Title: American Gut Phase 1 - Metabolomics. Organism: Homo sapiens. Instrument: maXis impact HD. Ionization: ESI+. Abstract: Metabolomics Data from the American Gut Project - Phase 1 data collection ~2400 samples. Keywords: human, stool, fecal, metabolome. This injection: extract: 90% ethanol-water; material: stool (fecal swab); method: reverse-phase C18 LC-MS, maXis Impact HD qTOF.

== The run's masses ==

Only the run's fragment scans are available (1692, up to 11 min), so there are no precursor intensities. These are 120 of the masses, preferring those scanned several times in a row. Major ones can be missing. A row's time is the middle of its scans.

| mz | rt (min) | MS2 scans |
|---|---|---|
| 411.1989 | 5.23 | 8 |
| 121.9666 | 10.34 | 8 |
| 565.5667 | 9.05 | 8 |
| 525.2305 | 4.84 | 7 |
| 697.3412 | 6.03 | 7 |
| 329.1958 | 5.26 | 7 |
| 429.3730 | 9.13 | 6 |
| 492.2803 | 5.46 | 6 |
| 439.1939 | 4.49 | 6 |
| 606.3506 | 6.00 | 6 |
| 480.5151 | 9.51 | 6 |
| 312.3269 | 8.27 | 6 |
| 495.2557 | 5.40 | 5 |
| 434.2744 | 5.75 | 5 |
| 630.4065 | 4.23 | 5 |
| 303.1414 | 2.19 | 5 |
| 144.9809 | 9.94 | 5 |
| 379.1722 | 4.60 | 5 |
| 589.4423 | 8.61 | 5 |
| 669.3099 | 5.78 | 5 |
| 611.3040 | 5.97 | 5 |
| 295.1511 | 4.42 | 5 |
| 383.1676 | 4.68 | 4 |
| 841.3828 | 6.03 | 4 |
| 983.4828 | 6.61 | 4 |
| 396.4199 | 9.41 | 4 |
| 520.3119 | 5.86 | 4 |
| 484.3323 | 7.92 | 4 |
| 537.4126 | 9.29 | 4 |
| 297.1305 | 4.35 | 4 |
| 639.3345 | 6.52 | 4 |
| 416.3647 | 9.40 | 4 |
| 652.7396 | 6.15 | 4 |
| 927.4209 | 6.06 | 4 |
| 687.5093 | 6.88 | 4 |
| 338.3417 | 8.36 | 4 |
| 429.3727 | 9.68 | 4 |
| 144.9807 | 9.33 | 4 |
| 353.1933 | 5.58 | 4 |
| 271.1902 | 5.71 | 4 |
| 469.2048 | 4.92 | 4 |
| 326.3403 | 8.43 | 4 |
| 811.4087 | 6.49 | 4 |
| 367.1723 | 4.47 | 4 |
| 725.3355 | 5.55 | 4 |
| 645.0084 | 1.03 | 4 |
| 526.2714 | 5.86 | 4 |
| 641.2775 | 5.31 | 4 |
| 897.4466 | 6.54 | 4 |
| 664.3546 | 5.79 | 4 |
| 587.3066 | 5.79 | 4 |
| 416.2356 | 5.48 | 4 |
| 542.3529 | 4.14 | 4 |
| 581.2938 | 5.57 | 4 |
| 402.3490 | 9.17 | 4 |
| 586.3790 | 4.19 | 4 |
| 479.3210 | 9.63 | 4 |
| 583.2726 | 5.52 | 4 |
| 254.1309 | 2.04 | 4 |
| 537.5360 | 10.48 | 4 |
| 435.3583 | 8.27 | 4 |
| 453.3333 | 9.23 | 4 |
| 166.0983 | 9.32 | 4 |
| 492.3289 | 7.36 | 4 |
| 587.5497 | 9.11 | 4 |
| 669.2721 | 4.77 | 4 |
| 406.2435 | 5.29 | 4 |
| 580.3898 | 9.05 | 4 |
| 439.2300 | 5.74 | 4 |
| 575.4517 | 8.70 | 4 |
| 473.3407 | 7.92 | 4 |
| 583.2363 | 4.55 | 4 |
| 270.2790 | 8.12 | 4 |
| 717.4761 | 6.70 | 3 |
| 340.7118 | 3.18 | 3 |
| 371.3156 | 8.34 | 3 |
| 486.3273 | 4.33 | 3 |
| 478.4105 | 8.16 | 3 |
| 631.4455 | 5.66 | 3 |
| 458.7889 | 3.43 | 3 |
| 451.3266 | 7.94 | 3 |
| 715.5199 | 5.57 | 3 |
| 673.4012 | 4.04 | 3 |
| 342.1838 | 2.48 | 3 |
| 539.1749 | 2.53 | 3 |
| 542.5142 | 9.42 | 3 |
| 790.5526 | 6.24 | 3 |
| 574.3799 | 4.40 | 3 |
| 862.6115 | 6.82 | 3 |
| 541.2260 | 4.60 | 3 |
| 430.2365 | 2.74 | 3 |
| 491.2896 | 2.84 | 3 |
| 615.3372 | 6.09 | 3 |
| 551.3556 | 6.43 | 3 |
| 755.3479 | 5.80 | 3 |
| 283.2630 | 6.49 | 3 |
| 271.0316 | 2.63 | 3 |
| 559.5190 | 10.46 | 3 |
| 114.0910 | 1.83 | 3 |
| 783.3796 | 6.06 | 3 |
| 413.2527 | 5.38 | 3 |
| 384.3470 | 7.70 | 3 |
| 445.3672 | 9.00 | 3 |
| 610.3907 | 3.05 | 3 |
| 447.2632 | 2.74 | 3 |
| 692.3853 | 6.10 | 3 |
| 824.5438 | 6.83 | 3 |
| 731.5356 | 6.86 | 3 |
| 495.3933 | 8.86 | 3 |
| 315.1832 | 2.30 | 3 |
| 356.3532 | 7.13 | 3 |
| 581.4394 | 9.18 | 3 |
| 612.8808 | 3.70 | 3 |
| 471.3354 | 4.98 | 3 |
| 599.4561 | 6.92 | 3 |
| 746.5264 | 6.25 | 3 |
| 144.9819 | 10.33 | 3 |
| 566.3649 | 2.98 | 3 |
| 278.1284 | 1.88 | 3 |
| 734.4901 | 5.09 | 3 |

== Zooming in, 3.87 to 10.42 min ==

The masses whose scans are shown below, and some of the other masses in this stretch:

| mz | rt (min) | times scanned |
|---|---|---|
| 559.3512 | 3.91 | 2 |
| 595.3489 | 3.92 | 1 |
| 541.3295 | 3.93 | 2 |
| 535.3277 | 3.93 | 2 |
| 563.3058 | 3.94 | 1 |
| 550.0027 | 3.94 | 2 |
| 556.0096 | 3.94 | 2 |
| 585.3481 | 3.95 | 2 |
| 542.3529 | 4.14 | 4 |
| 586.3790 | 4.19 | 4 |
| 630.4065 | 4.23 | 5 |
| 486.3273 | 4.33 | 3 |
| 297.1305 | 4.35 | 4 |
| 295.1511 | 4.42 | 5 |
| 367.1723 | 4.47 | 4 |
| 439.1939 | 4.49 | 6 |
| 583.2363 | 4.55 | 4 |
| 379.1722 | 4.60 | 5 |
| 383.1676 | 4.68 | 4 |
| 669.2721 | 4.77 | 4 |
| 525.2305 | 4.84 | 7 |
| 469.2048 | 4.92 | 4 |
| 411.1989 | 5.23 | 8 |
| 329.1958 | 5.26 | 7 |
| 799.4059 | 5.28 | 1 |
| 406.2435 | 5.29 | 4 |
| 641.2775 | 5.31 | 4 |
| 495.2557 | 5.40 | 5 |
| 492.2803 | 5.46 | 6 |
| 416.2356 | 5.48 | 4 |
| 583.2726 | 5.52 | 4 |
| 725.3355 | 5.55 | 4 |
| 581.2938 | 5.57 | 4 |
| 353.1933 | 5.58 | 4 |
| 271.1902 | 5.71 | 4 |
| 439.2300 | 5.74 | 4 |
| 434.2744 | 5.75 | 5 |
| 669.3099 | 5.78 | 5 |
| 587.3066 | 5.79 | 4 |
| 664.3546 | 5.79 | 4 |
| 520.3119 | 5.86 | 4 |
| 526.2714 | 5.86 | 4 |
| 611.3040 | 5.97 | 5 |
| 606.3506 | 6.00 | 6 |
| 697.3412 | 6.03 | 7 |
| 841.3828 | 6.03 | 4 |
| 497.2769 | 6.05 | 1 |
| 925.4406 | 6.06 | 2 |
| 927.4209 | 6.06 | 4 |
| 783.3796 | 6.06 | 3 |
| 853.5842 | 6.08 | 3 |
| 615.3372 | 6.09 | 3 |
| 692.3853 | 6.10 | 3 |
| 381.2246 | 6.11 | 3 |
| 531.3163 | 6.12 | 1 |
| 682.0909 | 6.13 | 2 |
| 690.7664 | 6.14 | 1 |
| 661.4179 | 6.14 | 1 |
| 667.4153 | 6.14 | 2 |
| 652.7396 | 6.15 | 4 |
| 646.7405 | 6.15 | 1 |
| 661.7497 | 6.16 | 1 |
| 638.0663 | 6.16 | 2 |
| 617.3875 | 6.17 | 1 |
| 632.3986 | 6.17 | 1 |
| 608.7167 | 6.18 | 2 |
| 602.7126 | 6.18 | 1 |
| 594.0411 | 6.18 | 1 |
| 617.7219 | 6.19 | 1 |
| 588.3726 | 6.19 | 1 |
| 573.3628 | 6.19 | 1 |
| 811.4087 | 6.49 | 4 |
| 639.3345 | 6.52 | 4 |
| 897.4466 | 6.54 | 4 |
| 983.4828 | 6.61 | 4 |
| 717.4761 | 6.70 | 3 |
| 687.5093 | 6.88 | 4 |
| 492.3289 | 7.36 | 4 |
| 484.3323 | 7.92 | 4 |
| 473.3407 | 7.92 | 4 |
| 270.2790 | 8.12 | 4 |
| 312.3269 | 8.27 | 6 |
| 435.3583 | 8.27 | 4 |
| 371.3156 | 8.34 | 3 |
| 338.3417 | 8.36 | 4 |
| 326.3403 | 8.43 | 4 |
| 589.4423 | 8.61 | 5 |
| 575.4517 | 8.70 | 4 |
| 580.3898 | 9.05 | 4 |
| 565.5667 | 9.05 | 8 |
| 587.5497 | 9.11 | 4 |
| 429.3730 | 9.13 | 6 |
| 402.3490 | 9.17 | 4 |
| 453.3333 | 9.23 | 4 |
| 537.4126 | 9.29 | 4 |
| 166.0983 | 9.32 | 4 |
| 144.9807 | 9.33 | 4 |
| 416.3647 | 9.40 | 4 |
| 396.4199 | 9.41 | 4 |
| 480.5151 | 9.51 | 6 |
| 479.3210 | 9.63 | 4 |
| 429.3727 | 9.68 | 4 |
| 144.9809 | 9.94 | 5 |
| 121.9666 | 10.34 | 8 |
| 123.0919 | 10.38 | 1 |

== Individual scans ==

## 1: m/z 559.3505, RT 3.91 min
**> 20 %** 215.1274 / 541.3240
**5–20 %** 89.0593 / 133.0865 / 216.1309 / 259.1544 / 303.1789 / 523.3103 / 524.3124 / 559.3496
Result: Small ions: 89.0593 C4H9O2+.

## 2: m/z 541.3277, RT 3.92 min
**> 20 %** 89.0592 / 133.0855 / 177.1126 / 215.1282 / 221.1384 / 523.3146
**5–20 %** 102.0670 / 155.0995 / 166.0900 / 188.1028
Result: Mass differences fit H2O to 523.3146. Small ions: 89.0592 C4H9O2+.

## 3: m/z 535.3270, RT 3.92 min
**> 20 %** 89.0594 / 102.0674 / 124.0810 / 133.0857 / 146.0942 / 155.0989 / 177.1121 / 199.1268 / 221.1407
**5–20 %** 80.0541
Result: Tentative composition C30H47O8+. A better scan would help confirm this. Estimated probability 0.71.

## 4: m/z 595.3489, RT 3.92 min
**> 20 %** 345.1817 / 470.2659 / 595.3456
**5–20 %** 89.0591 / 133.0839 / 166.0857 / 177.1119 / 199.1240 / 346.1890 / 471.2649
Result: Tentative composition C33H47N4O6+. Estimated probability 0.58. Likely class: Tetrapyrroles and derivatives.
Fragment ions:
  166.0857 = C9H12NO2+
  345.1817 = C19H25N2O4+
  346.1890 = C22H24N3O+
  471.2649 = C30H35N2O3+
  595.3456 = C33H47N4O6+ (precursor)

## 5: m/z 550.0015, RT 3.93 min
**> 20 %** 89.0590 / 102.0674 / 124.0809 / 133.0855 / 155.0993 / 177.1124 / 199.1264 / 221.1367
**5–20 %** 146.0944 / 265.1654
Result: Small ions: 89.0590 C4H9O2+.

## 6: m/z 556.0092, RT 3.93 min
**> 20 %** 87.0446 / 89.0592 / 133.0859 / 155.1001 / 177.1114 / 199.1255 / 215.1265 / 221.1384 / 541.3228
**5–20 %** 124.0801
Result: Small ions: 89.0592 C4H9O2+, 87.0446 C4H7O2+.

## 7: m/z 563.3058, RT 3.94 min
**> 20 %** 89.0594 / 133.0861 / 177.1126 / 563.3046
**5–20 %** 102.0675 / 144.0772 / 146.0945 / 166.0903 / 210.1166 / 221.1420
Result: Ion C25H48NaO12+, likely [M+Na]+ of C25H48O12; structure open. This ion alone may not settle the call. Estimated probability 0.80.
Fragment ions:
  89.0594 = C4H9O2+
  563.3046 = C25H48NaO12+ (precursor)

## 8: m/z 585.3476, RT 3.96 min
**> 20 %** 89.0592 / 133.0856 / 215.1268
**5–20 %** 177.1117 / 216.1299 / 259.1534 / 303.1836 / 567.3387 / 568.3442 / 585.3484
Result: Ion C27H53O13+, likely [M+H]+ of C27H52O13; structure open. Estimated probability 0.77.
Possible structures for C27H52O13 [M+H]+ (probability):
  O=C(O)CCCCCCCC(=O)OCCOCCOCCOCCOCCOCCOCCOCCOCCO (in silico) 10%
  C#CCOCCOCCOCCOCCOCCOCCOCCOCCOCCOCCOCCOCCO 6%
  none of these 84%
Fragment ions:
  89.0592 = C4H9O2+
  215.1268 = C11H19O4+
  259.1534 = C13H23O5+
  567.3387 = C27H51O12+
  585.3484 = C27H53O13+ (precursor)

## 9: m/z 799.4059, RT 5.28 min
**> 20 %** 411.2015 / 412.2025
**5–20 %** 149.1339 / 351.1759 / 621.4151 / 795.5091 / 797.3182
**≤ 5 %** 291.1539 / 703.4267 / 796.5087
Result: Ion C38H64NaO16+, likely [2M+Na]+ of C19H32O8; structure open. Estimated probability 0.87. Likely class: Carboxylic acids and derivatives. This ion alone may not settle the call.
Fragment ions:
  411.2015 = C21H31O8+

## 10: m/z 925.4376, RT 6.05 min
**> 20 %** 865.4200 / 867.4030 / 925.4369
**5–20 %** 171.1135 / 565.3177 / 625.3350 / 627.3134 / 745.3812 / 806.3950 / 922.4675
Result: Tentative composition C44H70NaO19+. A better scan would help confirm this. Estimated probability 0.82.
Fragment ions:
  625.3350 = C34H50NaO9+
  627.3134 = C33H48NaO10+
  806.3950 = C38H62O18+•
  925.4369 = C44H70NaO19+ (precursor)

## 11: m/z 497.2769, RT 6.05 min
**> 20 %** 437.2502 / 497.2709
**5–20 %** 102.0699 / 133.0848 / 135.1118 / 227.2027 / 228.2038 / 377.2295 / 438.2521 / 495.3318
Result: Small ions: 135.1118 C5H15N2O2+.

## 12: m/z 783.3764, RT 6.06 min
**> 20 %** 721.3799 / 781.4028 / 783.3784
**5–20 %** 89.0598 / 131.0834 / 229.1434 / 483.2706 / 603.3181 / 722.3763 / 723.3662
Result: Small ions: 89.0598 C4H9O2+.

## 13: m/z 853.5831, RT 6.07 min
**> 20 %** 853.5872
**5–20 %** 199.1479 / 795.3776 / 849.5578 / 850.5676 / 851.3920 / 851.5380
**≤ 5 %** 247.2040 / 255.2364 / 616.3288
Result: Tentative composition C42H86NaO15+. This ion alone may not settle the call.

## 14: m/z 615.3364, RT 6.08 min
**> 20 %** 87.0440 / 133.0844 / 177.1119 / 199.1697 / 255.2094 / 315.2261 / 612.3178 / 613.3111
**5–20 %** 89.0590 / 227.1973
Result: Small ions: 89.0590 C4H9O2+, 87.0440 C4H7O2+.

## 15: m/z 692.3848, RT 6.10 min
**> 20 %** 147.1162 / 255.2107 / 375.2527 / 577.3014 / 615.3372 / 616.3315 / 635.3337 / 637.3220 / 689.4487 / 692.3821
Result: Tentative composition C33H58NO14+. A better scan would help confirm this. Estimated probability 0.81.
Fragment ions:
  147.1162 = C11H15+
  255.2107 = C19H27+
  375.2527 = C23H35O4+
  577.3014 = C31H45O10+
  615.3372 = C31H51O12+
  616.3315 = C30H50NO12+
  692.3821 = C33H58NO14+ (precursor)

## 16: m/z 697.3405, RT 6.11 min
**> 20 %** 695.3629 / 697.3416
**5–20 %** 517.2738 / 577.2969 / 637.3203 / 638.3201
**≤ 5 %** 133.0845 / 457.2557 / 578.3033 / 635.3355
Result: Tentative composition C33H54NaO14+. A better scan would help confirm this. Estimated probability 0.75.
Fragment ions:
  457.2557 = C25H38NaO6+
  517.2738 = C27H42NaO8+
  578.3033 = C29H47NaO10+•
  635.3355 = C32H52NaO11+
  697.3416 = C33H54NaO14+ (precursor)

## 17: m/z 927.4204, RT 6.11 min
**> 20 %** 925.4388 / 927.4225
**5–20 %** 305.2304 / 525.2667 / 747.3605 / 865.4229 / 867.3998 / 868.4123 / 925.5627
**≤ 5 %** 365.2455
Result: Tentative composition C43H68NaO20+. A better scan would help confirm this. Estimated probability 0.74.
Fragment ions:
  305.2304 = C16H33O5+
  865.4229 = C42H66NaO17+
  868.4123 = C43H64O18+•
  927.4225 = C43H68NaO20+ (precursor)

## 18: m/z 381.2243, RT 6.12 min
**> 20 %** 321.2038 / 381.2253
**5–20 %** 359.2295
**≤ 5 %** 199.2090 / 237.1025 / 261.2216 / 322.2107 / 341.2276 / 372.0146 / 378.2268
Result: Tentative composition C19H34NaO6+. Estimated probability 0.59.
Fragment ions:
  261.2216 = C18H29O+
  321.2038 = C17H30NaO4+
  381.2253 = C19H34NaO6+ (precursor)

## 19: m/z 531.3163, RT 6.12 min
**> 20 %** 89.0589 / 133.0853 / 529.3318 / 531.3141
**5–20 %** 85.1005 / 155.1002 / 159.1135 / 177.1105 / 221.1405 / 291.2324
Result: Tentative composition C27H47O10+.

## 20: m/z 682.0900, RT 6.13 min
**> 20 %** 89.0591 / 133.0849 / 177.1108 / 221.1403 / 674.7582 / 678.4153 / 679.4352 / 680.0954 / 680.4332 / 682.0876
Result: Small ions: 89.0591 C4H9O2+.

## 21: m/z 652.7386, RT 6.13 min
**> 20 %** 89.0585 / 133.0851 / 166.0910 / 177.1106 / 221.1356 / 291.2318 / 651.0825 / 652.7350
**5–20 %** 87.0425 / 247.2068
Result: Small ions: 89.0585 C4H9O2+.

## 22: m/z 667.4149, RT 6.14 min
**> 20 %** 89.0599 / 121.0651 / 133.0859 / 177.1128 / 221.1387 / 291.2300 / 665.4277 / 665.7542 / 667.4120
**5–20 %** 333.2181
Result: Small ions: 121.0651 C8H9O+, 89.0599 C4H9O2+.

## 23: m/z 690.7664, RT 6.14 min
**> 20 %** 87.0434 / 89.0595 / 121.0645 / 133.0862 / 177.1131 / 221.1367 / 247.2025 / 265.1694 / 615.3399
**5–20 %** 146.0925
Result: Small ions: 89.0595 C4H9O2+, 87.0434 C4H7O2+.

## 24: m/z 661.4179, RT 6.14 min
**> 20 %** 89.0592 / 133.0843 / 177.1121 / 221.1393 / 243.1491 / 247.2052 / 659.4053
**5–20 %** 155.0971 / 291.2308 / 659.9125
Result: Small ions: 89.0592 C4H9O2+.

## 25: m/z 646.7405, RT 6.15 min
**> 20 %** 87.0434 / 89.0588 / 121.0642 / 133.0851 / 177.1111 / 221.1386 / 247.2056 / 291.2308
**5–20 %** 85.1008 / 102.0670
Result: Small ions: 89.0588 C4H9O2+, 87.0434 C4H7O2+, 85.1008 C6H13+.

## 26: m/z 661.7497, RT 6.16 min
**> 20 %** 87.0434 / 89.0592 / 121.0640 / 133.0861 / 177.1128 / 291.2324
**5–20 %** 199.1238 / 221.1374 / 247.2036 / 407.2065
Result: Small ions: 89.0592 C4H9O2+, 87.0434 C4H7O2+.

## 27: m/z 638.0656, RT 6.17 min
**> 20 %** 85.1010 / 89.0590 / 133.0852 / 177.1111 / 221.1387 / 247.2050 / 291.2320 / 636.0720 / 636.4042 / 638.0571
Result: Small ions: 89.0590 C4H9O2+, 85.1010 C6H13+.

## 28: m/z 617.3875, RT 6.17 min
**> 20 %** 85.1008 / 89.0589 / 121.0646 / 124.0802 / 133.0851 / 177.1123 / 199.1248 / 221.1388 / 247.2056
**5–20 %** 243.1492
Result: Small ions: 89.0589 C4H9O2+, 85.1008 C6H13+.

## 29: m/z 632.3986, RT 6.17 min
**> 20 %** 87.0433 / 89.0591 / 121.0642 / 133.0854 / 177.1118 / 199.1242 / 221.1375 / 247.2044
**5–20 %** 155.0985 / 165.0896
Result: Tentative composition C32H58NO11+. A better scan would help confirm this. Estimated probability 0.82.
Fragment ions:
  87.0433 = C4H7O2+
  89.0591 = C4H9O2+
  121.0642 = C8H9O+
  221.1375 = C10H21O5+
  247.2044 = C17H27O+

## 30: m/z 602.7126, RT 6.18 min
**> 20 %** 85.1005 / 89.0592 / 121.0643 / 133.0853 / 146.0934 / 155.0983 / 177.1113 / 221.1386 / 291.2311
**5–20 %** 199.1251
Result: Small ions: 89.0592 C4H9O2+, 85.1005 C6H13+.

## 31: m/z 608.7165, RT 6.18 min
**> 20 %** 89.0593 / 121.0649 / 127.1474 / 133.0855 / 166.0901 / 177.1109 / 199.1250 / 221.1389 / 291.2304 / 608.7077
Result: Small ions: 127.1474 C9H19+, 121.0649 C8H9O+, 89.0593 C4H9O2+.

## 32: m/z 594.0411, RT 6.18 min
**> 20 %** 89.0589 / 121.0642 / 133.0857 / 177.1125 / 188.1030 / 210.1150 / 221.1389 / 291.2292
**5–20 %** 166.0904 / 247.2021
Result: Small ions: 89.0589 C4H9O2+.

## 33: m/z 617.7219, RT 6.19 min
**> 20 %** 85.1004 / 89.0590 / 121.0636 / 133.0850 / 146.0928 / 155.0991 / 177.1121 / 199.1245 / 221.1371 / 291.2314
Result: Small ions: 89.0590 C4H9O2+, 85.1004 C6H13+.

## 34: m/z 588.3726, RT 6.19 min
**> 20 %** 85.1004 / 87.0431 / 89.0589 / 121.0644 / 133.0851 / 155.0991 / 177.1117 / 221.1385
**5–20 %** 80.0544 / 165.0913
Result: Small ions: 89.0589 C4H9O2+, 87.0431 C4H7O2+, 85.1004 C6H13+.

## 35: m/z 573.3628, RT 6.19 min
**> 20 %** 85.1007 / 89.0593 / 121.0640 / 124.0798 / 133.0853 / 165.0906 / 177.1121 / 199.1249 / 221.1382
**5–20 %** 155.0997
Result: Ion C30H53O10+, likely [M+H]+ of C30H52O10; structure open. Estimated probability 0.85.
Fragment ions:
  85.1007 = C6H13+
  89.0593 = C4H9O2+
  121.0640 = C8H9O+
  165.0906 = C10H13O2+
  221.1382 = C10H21O5+

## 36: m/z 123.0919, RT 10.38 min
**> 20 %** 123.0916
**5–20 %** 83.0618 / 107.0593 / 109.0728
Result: Ion C7H11N2+, likely [M+H]+ of C7H10N2; structure open.

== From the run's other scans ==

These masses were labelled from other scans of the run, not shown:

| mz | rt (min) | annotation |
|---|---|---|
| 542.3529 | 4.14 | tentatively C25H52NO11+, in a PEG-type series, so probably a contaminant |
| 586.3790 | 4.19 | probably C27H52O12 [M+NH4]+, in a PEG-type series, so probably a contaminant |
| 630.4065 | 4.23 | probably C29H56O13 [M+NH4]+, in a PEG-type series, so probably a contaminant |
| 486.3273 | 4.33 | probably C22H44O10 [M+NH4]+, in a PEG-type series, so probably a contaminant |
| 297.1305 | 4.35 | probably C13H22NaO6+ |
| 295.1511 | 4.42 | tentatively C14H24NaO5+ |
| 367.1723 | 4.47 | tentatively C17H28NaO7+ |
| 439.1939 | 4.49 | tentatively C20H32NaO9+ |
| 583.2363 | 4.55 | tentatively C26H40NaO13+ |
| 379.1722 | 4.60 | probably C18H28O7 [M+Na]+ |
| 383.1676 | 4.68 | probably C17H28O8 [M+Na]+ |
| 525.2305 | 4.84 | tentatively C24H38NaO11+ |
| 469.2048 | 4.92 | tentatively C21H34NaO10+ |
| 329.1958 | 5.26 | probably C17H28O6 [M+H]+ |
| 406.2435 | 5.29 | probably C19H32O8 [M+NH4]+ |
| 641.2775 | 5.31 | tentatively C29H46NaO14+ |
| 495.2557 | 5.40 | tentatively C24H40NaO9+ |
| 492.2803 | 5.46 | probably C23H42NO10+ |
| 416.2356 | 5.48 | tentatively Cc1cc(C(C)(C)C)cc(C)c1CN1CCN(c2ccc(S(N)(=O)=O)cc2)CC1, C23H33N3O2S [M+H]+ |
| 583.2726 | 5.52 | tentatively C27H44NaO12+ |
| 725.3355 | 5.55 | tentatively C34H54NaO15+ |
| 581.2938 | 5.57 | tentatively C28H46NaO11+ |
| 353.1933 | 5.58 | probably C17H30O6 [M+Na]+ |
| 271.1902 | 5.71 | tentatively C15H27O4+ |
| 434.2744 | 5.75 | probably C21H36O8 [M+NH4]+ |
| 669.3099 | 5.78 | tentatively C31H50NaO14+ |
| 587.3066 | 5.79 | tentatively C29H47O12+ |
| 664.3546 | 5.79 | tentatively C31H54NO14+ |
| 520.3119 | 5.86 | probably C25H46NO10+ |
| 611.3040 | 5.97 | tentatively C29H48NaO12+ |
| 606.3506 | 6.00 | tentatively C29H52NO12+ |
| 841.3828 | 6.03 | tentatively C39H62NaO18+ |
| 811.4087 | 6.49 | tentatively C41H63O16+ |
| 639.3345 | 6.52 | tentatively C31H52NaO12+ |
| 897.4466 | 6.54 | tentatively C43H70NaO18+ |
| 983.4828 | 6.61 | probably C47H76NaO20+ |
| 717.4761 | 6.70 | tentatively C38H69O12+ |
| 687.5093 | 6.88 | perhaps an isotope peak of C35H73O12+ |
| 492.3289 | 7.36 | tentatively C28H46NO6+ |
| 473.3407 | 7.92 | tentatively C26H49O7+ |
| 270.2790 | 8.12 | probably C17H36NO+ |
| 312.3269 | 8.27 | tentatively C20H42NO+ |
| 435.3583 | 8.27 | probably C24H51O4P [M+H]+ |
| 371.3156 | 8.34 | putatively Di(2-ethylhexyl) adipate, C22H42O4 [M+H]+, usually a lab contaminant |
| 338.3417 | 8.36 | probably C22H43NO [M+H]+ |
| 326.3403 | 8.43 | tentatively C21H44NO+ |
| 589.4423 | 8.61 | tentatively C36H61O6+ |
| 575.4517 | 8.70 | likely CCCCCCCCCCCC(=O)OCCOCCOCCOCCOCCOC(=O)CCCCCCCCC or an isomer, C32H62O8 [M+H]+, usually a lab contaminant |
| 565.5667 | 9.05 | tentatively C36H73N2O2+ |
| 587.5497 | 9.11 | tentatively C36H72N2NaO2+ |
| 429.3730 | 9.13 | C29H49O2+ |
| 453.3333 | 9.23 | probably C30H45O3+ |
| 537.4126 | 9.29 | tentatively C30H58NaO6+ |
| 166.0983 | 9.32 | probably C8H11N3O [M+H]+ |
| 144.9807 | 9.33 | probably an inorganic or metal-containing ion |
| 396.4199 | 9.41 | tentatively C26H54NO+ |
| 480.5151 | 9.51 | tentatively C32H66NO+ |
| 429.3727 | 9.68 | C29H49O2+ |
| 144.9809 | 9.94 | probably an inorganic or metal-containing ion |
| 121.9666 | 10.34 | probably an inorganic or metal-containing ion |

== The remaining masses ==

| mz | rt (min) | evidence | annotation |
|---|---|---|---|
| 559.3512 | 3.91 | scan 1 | unlabelled |
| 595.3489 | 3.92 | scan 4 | tentatively C33H47N4O6+ |
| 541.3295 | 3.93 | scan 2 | unlabelled |
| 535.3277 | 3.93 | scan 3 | tentatively C30H47O8+, in a PEG-type series, so probably a contaminant |
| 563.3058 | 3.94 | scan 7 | probably C25H48O12 [M+Na]+ |
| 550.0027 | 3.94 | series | probably a PEG-type polymer or detergent, one of a series 44.026 Da apart in neutral mass |
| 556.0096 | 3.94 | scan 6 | unlabelled |
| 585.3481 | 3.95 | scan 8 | probably C27H52O13 [M+H]+, in a PEG-type series, so probably a contaminant |
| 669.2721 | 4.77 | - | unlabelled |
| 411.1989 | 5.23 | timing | probably [M+Na]+ of the molecule that gives 406.2435 (C19H32O8) |
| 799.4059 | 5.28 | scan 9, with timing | probably [2M+Na]+ of the molecule that gives 406.2435 (C19H32O8) |
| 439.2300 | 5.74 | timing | probably [M+Na]+ of the molecule that gives 434.2744 (C21H36O8) |
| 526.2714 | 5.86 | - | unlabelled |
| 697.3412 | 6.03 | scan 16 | tentatively C33H54NaO14+ |
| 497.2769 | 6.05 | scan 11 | unlabelled |
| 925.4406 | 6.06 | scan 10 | tentatively C44H70NaO19+ |
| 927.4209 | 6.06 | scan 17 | tentatively C43H68NaO20+ |
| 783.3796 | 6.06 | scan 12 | unlabelled |
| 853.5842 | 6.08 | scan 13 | tentatively C42H86NaO15+ |
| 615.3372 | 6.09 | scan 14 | unlabelled |
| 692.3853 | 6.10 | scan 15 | tentatively C33H58NO14+ |
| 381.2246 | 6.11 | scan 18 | tentatively C19H34NaO6+ |
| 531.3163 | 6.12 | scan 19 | tentatively C27H47O10+ |
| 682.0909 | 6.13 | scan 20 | unlabelled |
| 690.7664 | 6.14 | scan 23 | unlabelled |
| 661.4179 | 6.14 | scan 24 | unlabelled |
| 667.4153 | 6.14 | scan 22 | unlabelled |
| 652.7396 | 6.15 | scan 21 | unlabelled |
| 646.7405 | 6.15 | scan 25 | unlabelled |
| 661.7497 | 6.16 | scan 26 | unlabelled |
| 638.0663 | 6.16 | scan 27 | unlabelled |
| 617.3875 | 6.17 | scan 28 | unlabelled |
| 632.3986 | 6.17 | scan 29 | tentatively C32H58NO11+ |
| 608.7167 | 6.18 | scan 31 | unlabelled |
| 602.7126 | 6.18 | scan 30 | unlabelled |
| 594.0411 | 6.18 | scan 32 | unlabelled |
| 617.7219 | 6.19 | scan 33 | unlabelled |
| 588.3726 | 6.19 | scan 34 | unlabelled |
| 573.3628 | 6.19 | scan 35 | probably C30H52O10 [M+H]+ |
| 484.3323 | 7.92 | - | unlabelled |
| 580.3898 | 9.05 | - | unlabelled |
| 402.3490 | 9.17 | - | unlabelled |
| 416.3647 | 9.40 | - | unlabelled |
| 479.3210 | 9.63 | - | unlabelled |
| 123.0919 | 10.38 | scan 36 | probably C7H10N2 [M+H]+ |

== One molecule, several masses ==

- At 5.29 min, 3 masses probably come from one molecule, C19H32O8: 406.2435 [M+NH4]+, 411.1989 [M+Na]+ and 799.4059 [2M+Na]+.
- At 5.75 min, 2 masses probably come from one molecule, C21H36O8: 434.2744 [M+NH4]+ and 439.2300 [M+Na]+.